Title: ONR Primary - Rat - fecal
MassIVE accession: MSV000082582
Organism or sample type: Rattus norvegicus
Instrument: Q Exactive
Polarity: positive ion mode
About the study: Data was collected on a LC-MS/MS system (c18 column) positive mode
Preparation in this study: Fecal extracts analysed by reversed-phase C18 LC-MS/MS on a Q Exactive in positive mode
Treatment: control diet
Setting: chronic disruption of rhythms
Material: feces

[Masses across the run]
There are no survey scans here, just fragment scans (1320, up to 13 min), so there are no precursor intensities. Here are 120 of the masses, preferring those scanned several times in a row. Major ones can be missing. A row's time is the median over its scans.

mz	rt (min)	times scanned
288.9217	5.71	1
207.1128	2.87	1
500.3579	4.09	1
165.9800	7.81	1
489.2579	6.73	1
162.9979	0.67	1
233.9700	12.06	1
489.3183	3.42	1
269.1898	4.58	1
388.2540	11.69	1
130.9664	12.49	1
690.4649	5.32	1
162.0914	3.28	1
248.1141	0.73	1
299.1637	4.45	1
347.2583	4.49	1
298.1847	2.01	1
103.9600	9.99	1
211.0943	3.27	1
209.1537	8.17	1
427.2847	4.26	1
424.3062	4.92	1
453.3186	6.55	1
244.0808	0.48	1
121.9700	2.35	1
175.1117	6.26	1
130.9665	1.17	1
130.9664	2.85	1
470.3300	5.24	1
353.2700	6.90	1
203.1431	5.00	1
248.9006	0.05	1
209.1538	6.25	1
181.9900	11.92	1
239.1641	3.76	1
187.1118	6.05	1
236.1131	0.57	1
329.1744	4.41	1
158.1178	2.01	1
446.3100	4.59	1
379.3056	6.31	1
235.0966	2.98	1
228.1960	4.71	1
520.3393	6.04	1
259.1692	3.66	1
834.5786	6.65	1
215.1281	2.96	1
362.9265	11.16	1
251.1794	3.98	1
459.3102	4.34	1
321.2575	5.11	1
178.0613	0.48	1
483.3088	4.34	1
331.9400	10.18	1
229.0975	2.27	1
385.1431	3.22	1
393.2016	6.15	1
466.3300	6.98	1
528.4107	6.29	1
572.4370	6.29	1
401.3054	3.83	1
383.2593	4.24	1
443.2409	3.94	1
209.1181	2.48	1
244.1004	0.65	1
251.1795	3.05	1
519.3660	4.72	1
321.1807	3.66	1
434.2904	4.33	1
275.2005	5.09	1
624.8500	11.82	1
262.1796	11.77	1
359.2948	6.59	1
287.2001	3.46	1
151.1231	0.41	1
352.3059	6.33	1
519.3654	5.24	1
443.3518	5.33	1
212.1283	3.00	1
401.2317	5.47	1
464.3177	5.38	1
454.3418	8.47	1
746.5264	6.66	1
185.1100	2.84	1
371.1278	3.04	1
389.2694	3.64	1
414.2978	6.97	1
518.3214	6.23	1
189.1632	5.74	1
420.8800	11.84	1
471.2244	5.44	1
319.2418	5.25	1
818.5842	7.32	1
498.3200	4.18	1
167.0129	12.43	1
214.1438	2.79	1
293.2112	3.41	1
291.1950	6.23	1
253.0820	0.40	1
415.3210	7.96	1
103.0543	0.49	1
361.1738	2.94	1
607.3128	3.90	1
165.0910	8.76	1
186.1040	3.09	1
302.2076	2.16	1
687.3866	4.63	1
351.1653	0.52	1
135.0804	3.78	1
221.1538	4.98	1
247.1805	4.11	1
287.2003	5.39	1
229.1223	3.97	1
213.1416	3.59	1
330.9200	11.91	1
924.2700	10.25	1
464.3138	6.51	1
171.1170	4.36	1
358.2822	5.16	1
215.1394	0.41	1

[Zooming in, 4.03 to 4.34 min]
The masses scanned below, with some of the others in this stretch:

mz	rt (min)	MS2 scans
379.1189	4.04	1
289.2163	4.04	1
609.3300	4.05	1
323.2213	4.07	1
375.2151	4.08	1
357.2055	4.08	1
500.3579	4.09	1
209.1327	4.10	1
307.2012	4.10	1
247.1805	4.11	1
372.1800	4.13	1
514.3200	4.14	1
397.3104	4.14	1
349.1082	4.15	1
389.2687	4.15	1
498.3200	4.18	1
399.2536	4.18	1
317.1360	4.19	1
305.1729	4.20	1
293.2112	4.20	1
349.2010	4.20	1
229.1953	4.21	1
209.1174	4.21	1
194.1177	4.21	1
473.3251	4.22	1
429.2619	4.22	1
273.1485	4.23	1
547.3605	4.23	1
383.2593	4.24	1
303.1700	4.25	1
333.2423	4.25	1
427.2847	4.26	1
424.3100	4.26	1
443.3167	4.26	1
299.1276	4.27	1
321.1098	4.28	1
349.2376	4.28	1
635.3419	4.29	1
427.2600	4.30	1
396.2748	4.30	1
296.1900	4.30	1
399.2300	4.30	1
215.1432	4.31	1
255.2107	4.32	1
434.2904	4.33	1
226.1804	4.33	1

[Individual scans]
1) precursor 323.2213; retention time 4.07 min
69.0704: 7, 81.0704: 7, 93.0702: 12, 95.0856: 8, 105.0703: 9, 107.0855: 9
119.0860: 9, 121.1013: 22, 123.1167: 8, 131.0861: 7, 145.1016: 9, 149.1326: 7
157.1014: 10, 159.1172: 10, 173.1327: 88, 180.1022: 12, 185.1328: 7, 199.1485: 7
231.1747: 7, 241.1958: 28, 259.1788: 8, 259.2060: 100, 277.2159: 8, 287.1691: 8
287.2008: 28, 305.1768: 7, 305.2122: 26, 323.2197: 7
The ion is C19H31O4+.
Peak assignments: 323.2197 = precursor | 305.2122 = C19H29O3+ | 287.2008 = C19H27O2+ | 277.2159 = C18H29O2+ | 259.2060 = C18H27O+ | 241.1958 = C18H25+ | 231.1747 = C16H23O+ | 173.1327 = C13H17+ | 159.1172 = C12H15+ | 157.1014 = C12H13+ | 149.1326 = C11H17+ | 145.1016 = C11H13+ | 131.0861 = C10H11+ | 123.1167 = C9H15+ | 121.1013 = C9H13+ | 119.0860 = C9H11+ | 107.0855 = C8H11+ | 105.0703 = C8H9+ | 95.0856 = C7H11+ | 93.0702 = C7H9+ | 81.0704 = C6H9+ | 69.0704 = C5H9+

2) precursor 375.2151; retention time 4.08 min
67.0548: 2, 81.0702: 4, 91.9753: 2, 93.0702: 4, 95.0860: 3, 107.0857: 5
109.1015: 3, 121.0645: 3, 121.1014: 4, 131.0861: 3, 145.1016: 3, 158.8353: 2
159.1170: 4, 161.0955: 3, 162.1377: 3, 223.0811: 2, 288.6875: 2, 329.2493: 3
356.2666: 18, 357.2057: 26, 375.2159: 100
Ion C20H32NaO5+, likely [M+Na]+ of C20H32O5; structure open.
Peak assignments: 375.2159 = precursor | 357.2057 = C20H30NaO4+ | 161.0955 = C11H13O+ | 159.1170 = C12H15+ | 145.1016 = C11H13+ | 131.0861 = C10H11+ | 121.1014 = C9H13+ | 121.0645 = C8H9O+ | 109.1015 = C8H13+ | 107.0857 = C8H11+ | 95.0860 = C7H11+ | 93.0702 = C7H9+ | 81.0702 = C6H9+ | 67.0548 = C5H7+

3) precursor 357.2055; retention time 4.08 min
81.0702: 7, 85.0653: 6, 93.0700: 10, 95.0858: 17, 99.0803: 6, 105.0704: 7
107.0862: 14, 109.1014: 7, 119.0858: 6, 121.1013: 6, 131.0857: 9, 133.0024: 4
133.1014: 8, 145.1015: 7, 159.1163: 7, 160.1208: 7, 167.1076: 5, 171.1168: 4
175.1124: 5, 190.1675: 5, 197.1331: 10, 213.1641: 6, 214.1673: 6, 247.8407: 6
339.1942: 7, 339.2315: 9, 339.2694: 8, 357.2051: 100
Tentative composition C20H30NaO4+. Another ion of the same compound would help confirm this.
Peak assignments: 357.2051 = precursor | 339.1942 = C20H28NaO3+ | 213.1641 = C16H21+ | 197.1331 = C15H17+ | 175.1124 = C12H15O+ | 171.1168 = C13H15+ | 167.1076 = C10H15O2+ | 159.1163 = C12H15+ | 145.1015 = C11H13+ | 133.1014 = C10H13+ | 131.0857 = C10H11+ | 121.1013 = C9H13+ | 119.0858 = C9H11+ | 109.1014 = C8H13+ | 107.0862 = C8H11+ | 105.0704 = C8H9+ | 99.0803 = C6H11O+ | 95.0858 = C7H11+ | 93.0700 = C7H9+ | 85.0653 = C5H9O+ | 81.0702 = C6H9+

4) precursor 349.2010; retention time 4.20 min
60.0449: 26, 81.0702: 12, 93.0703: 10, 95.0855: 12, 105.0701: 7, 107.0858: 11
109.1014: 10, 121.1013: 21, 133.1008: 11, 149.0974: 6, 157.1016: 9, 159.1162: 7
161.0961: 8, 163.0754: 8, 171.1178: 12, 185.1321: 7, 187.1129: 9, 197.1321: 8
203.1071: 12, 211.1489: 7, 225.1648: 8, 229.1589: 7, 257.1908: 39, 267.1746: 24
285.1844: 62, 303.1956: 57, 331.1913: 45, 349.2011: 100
Ion C20H29O5+, likely [M+H]+ of C20H28O5; structure open.
Possible structures for C20H28O5 [M+H]+ (probability): Gibberellin A53, C=C1CC23CC1(O)CCC2C1(C)CCCC(C)(C(=O)O)C1C3C(=O)O: 5% | C=C1CC23CC1CCC2C1(CO)CCCC(C)(C(=O)O)C1C3C(=O)O: 5% | Gibberellin A14, C=C1CC23CC1CCC2C1(C)CCC(O)C(C)(C(=O)O)C1C3C(=O)O: 4% | CC12CCC3C(CC1=O)(C2)C(=O)CC1C(C)(C(=O)O)CCC(O)C13C: 4% | none of these: 82%
Peak assignments: 349.2011 = precursor | 331.1913 = C20H27O4+ | 303.1956 = C19H27O3+ | 285.1844 = C19H25O2+ | 267.1746 = C19H23O+ | 257.1908 = C18H25O+ | 229.1589 = C16H21O+ | 225.1648 = C17H21+ | 211.1489 = C16H19+ | 203.1071 = C13H15O2+ | 197.1321 = C15H17+ | 187.1129 = C13H15O+ | 185.1321 = C14H17+ | 171.1178 = C13H15+ | 163.0754 = C10H11O2+ | 161.0961 = C11H13O+ | 159.1162 = C12H15+ | 157.1016 = C12H13+ | 133.1008 = C10H13+ | 121.1013 = C9H13+ | 109.1014 = C8H13+ | 107.0858 = C8H11+ | 105.0701 = C8H9+ | 95.0855 = C7H11+ | 93.0703 = C7H9+ | 81.0702 = C6H9+

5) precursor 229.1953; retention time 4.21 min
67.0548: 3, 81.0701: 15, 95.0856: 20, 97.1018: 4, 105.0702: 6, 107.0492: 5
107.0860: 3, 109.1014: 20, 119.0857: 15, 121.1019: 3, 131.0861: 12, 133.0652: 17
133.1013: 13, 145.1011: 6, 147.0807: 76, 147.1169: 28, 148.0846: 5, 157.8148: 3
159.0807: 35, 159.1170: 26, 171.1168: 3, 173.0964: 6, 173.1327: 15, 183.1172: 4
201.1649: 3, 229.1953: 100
Tentative composition C17H25+.
Peak assignments: 229.1953 = precursor | 201.1649 = C15H21+ | 173.1327 = C13H17+ | 171.1168 = C13H15+ | 159.1170 = C12H15+ | 147.1169 = C11H15+ | 145.1011 = C11H13+ | 133.1013 = C10H13+ | 131.0861 = C10H11+ | 121.1019 = C9H13+ | 119.0857 = C9H11+ | 109.1014 = C8H13+ | 107.0860 = C8H11+ | 105.0702 = C8H9+ | 97.1018 = C7H13+ | 95.0856 = C7H11+ | 81.0701 = C6H9+

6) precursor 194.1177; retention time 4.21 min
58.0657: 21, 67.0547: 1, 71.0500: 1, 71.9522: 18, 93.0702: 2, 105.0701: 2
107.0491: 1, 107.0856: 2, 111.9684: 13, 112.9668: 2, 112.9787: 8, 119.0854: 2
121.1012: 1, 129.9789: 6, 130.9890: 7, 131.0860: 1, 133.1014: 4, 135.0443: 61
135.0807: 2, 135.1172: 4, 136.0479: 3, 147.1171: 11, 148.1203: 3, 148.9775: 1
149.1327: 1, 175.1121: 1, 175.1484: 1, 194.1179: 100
Ion C11H16NO2+, likely [M]+ of C11H16NO2; structure open.
Possible structures for C11H16NO2 [M]+ (probability): (4-carboxyphenyl)methyl-trimethylazanium, C[N+](C)(C)Cc1ccc(C(=O)O)cc1: 48% | (3-carboxyphenyl)methyl-trimethylazanium, C[N+](C)(C)Cc1cccc(C(=O)O)c1: 3% | none of these: 49%
Peak assignments: 194.1179 = precursor | 135.1172 = C10H15+ | 135.0443 = C8H7O2+ | 133.1014 = C10H13+ | 58.0657 = C3H8N+

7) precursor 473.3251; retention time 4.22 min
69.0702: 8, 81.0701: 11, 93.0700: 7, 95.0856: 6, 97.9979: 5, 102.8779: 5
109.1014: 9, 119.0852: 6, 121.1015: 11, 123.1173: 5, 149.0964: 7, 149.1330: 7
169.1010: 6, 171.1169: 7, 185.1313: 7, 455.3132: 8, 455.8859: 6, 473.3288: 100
The ion is C29H45O5+. A better scan would help confirm this.
Peak assignments: 473.3288 = precursor | 171.1169 = C13H15+ | 169.1010 = C13H13+ | 149.1330 = C11H17+ | 149.0964 = C10H13O+ | 123.1173 = C9H15+ | 121.1015 = C9H13+ | 119.0852 = C9H11+ | 109.1014 = C8H13+ | 95.0856 = C7H11+ | 93.0700 = C7H9+ | 81.0701 = C6H9+ | 69.0702 = C5H9+

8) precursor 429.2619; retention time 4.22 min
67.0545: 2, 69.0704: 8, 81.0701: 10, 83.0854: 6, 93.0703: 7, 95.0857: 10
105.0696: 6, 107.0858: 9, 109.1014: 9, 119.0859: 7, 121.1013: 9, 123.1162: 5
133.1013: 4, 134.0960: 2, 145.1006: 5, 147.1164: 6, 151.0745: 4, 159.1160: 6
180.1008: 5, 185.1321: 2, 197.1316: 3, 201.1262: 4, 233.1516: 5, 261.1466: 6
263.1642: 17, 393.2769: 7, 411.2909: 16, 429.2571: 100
Small ions: 147.1164 C11H15+, 134.0960 C9H12N+, 133.1013 C10H13+, 121.1013 C9H13+, 119.0859 C9H11+, 109.1014 C8H13+, 107.0858 C8H11+, 105.0696 C8H9+, 95.0857 C7H11+, 93.0703 C7H9+, 83.0854 C6H11+, 81.0701 C6H9+, 69.0704 C5H9+, 67.0545 C5H7+. No formula scored well. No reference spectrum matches.

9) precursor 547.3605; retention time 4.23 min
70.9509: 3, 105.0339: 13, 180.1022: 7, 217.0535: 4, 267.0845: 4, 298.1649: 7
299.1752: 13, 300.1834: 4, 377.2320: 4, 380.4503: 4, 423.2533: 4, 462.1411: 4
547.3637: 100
Tentative composition C30H52NaO7+. A better scan would help confirm this.

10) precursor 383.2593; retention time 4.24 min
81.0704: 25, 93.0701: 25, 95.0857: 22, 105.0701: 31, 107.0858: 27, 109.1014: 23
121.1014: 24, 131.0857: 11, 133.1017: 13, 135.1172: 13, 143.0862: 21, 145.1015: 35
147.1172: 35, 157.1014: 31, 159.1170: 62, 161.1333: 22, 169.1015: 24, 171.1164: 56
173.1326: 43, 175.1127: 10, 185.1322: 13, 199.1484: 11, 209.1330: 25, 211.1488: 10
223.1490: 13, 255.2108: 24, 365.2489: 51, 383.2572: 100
The ion is C25H35O3+.
Peak assignments: 383.2572 = precursor | 365.2489 = C25H33O2+ | 255.2108 = C19H27+ | 223.1490 = C17H19+ | 211.1488 = C16H19+ | 209.1330 = C16H17+ | 199.1484 = C15H19+ | 185.1322 = C14H17+ | 175.1127 = C12H15O+ | 173.1326 = C13H17+ | 171.1164 = C13H15+ | 169.1015 = C13H13+ | 161.1333 = C12H17+ | 159.1170 = C12H15+ | 157.1014 = C12H13+ | 147.1172 = C11H15+ | 145.1015 = C11H13+ | 143.0862 = C11H11+ | 135.1172 = C10H15+ | 133.1017 = C10H13+ | 131.0857 = C10H11+ | 121.1014 = C9H13+ | 109.1014 = C8H13+ | 107.0858 = C8H11+ | 105.0701 = C8H9+ | 95.0857 = C7H11+ | 93.0701 = C7H9+ | 81.0704 = C6H9+

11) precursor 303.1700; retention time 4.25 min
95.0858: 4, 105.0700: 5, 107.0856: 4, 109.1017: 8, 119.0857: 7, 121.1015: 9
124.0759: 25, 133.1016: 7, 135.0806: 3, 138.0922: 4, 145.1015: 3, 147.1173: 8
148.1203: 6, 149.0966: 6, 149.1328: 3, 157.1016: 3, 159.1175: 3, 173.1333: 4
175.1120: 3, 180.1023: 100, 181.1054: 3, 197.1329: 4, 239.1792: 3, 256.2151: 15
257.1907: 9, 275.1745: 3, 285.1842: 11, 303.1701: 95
Ion C17H23N2O3+, likely [M+H]+ of C17H22N2O3; structure open. A better scan would help confirm this.
Peak assignments: 303.1701 = precursor | 180.1023 = C10H14NO2+ | 149.0966 = C10H13O+ | 147.1173 = C11H15+ | 133.1016 = C10H13+ | 124.0759 = C7H10NO+ | 121.1015 = C9H13+ | 119.0857 = C9H11+ | 109.1017 = C8H13+ | 105.0700 = C8H9+

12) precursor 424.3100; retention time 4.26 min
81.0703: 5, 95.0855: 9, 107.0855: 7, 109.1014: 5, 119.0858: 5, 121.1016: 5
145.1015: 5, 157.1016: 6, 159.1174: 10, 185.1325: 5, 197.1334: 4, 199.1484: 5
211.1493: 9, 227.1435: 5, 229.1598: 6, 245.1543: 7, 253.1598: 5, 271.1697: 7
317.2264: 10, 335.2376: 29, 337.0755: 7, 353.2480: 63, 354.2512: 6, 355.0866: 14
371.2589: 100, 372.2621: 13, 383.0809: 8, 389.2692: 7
Small ions: 159.1174 C12H15+, 157.1016 C12H13+, 107.0855 C8H11+, 95.0855 C7H11+, 81.0703 C6H9+. No formula scored well. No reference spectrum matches.

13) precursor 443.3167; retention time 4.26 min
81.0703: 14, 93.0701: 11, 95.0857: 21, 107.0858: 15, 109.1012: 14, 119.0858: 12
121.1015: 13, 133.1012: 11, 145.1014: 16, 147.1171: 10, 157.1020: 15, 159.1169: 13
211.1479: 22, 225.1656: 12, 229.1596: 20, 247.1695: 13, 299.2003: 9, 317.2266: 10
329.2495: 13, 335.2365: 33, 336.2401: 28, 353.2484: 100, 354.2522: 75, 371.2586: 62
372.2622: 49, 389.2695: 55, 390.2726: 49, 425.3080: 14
The ion is C28H43O4+. A better scan would help confirm this.
Peak assignments: 389.2695 = C24H37O4+ | 371.2586 = C24H35O3+ | 353.2484 = C24H33O2+ | 329.2495 = C22H33O2+ | 299.2003 = C20H27O2+ | 247.1695 = C16H23O2+ | 229.1596 = C16H21O+ | 211.1479 = C16H19+ | 159.1169 = C12H15+ | 157.1020 = C12H13+ | 147.1171 = C11H15+ | 145.1014 = C11H13+ | 133.1012 = C10H13+ | 121.1015 = C9H13+ | 119.0858 = C9H11+ | 109.1012 = C8H13+ | 107.0858 = C8H11+ | 95.0857 = C7H11+ | 93.0701 = C7H9+ | 81.0703 = C6H9+

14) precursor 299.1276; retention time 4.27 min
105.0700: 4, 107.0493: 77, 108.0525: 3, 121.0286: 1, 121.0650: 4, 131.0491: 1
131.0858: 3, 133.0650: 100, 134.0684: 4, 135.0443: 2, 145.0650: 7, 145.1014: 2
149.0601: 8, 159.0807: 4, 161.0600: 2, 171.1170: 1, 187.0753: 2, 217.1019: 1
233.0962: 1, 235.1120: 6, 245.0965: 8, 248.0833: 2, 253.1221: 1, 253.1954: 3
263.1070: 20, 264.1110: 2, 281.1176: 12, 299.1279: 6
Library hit: Enterolactone; C18H18O4; [M+H]+; O=C1OCC(Cc2cccc(O)c2)C1Cc1cccc(O)c1.
Peak assignments: 299.1279 = precursor | 281.1176 = C18H17O3+ | 263.1070 = C18H15O2+ | 253.1221 = C17H17O2+ | 245.0965 = C18H13O+ | 235.1120 = C17H15O+ | 233.0962 = C17H13O+ | 217.1019 = C17H13+ | 187.0753 = C12H11O2+ | 161.0600 = C10H9O2+ | 159.0807 = C11H11O+ | 149.0601 = C9H9O2+ | 145.0650 = C10H9O+ | 135.0443 = C8H7O2+ | 133.0650 = C9H9O+ | 131.0491 = C9H7O+ | 121.0650 = C8H9O+ | 121.0286 = C7H5O2+ | 107.0493 = C7H7O+ (piece *Cc1cccc(O)c1) | 105.0700 = C8H9+

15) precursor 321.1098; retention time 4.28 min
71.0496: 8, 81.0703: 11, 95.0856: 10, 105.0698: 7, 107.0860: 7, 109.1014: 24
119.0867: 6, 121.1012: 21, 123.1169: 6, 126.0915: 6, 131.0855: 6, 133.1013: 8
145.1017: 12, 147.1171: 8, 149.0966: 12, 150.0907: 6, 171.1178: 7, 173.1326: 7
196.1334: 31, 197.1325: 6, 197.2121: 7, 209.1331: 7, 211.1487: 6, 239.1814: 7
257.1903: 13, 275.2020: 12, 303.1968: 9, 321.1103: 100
Comes out with scan 14, and the two masses fit one molecule, C18H18O4, as [M+H]+ there and [M+Na]+ here. That would make the ion C18H18NaO4+.
Possible structures for C18H18O4 [M+Na]+ (probability): metochalcone, COc1ccc(C=CC(=O)c2ccc(OC)cc2OC)cc1: 21% | 5,7-dimethoxy-8-methyl-2-phenyl-2,3-dihydrochromen-4-one, COc1cc(OC)c2c(c1C)OC(c1ccccc1)CC2=O: 3% | none of these: 76%
Peak assignments: 321.1103 = precursor | 209.1331 = C16H17+ | 197.1325 = C15H17+ | 171.1178 = C13H15+ | 149.0966 = C10H13O+ | 147.1171 = C11H15+ | 145.1017 = C11H13+ | 133.1013 = C10H13+ | 131.0855 = C10H11+ | 121.1012 = C9H13+ | 119.0867 = C9H11+ | 109.1014 = C8H13+ | 107.0860 = C8H11+ | 105.0698 = C8H9+ | 95.0856 = C7H11+ | 81.0703 = C6H9+ | 71.0496 = C4H7O+

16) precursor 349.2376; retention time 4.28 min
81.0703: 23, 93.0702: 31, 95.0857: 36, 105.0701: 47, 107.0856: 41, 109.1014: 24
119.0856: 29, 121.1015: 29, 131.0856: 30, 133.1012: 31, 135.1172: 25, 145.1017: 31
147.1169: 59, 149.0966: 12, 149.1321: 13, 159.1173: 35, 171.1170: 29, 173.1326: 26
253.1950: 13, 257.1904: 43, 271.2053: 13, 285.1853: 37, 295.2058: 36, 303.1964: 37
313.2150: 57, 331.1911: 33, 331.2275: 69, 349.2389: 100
Tentatively Alfadolone, CC12CC(=O)C3C(CCC4CC(O)CCC43C)C1CCC2C(=O)CO or a related isomer (C21H32O4, [M+H]+).
Possible structures for C21H32O4 [M+H]+ (probability): Alfadolone, CC12CC(=O)C3C(CCC4CC(O)CCC43C)C1CCC2C(=O)CO: 45% | CC(=O)C1(O)CCC2C3CCC4CC(O)CCC4(C)C3C(=O)CC21C: 20% | CC(=O)C1CCC2C3CCC4CC(O)C(O)CC4(C)C3C(=O)CC12C: 7% | none of these: 28%
Peak assignments: 349.2389 = precursor | 331.2275 = C21H31O3+ | 303.1964 = C19H27O3+ | 295.2058 = C21H27O+ | 285.1853 = C19H25O2+ | 271.2053 = C19H27O+ | 257.1904 = C18H25O+ | 253.1950 = C19H25+ | 173.1326 = C13H17+ | 171.1170 = C13H15+ | 159.1173 = C12H15+ | 149.1321 = C11H17+ | 149.0966 = C10H13O+ | 147.1169 = C11H15+ | 145.1017 = C11H13+ | 135.1172 = C10H15+ | 133.1012 = C10H13+ | 131.0856 = C10H11+ | 121.1015 = C9H13+ | 119.0856 = C9H11+ | 109.1014 = C8H13+ | 107.0856 = C8H11+ | 105.0701 = C8H9+ | 95.0857 = C7H11+ | 93.0702 = C7H9+ | 81.0703 = C6H9+

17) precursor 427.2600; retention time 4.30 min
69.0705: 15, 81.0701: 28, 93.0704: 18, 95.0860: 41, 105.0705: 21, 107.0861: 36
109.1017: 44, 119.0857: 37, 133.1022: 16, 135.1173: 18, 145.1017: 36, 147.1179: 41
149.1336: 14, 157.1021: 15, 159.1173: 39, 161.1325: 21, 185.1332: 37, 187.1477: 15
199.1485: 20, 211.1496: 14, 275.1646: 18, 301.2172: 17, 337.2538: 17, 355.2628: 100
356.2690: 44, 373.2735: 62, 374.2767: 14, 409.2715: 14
Small ions: 161.1325 C12H17+, 159.1173 C12H15+, 157.1021 C12H13+, 145.1017 C11H13+, 135.1173 C10H15+, 119.0857 C9H11+, 109.1017 C8H13+, 107.0861 C8H11+, 105.0705 C8H9+, 95.0860 C7H11+, 93.0704 C7H9+, 81.0701 C6H9+, 69.0705 C5H9+. No formula scored well. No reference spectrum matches.

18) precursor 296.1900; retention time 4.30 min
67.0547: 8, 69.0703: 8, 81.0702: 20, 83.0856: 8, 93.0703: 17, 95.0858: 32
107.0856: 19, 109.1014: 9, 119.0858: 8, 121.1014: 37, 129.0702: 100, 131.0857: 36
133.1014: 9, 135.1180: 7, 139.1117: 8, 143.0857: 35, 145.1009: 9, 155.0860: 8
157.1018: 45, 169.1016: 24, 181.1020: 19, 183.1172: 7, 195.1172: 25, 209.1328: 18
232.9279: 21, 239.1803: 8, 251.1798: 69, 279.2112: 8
Small ions: 145.1009 C11H13+, 133.1014 C10H13+, 131.0857 C10H11+, 121.1014 C9H13+, 119.0858 C9H11+, 109.1014 C8H13+, 107.0856 C8H11+, 95.0858 C7H11+, 93.0703 C7H9+, 83.0856 C6H11+, 81.0702 C6H9+, 69.0703 C5H9+, 67.0547 C5H7+. No formula scored well. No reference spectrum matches.

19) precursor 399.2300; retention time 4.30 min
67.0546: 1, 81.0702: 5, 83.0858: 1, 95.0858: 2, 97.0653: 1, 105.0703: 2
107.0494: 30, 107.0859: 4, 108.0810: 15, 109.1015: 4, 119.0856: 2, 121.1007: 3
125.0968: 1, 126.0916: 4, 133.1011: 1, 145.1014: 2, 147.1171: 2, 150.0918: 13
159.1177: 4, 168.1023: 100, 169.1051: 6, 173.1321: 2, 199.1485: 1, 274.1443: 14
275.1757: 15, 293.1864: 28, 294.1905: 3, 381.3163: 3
Ion C23H31N2O4+, likely [M+H]+ of C23H30N2O4; structure open.
Peak assignments: 293.1864 = C16H25N2O3+ | 275.1757 = C16H23N2O2+ | 274.1443 = C16H20NO3+ | 168.1023 = C9H14NO2+ | 150.0918 = C9H12NO+ | 126.0916 = C7H12NO+ | 108.0810 = C7H10N+ | 107.0859 = C8H11+ | 107.0494 = C7H7O+ | 81.0702 = C6H9+

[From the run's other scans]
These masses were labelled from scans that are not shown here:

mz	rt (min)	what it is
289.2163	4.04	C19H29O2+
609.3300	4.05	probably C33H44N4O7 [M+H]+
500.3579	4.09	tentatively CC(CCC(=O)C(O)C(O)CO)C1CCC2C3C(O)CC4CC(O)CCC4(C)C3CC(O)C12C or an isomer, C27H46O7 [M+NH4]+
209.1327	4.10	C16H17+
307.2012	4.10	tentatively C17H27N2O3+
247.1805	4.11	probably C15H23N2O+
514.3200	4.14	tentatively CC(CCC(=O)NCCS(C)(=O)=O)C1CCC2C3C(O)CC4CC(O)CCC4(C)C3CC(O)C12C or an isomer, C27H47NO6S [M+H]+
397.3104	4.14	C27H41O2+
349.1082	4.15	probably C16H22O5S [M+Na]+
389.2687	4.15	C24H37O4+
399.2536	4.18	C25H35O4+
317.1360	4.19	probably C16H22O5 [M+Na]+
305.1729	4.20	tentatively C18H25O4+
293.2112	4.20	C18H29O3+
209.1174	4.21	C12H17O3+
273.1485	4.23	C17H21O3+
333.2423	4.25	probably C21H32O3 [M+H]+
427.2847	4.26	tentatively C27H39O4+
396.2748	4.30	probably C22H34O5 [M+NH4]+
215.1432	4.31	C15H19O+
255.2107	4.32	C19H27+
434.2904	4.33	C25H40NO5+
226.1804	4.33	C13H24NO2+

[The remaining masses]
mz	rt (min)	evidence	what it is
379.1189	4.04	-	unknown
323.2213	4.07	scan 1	C19H31O4+
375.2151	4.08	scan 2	probably C20H32O5 [M+Na]+
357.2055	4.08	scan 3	tentatively C20H30NaO4+
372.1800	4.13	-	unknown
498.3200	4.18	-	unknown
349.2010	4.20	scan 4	probably C20H28O5 [M+H]+
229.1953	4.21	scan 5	tentatively C17H25+
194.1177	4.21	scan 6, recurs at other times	probably C11H16NO2 [M]+ (perhaps background, or a peak's tail)
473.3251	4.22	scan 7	probably C29H45O5+
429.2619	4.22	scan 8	unknown
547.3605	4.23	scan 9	tentatively C30H52NaO7+
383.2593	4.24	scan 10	C25H35O3+
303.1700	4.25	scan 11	probably C17H22N2O3 [M+H]+
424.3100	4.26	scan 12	unknown
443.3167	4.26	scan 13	probably C28H43O4+
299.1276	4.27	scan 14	putatively Enterolactone, C18H18O4 [M+H]+
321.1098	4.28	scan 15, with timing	probably [M+Na]+ of the molecule that gives 299.1276 (putatively Enterolactone)
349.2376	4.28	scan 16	tentatively Alfadolone or an isomer, C21H32O4 [M+H]+
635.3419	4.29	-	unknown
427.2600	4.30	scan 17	unknown
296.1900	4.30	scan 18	unknown
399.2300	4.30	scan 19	probably C23H30N2O4 [M+H]+

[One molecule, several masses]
- At 4.27 min, 2 masses probably come from one molecule, putatively Enterolactone (C18H18O4): 299.1276 [M+H]+ and 321.1098 [M+Na]+.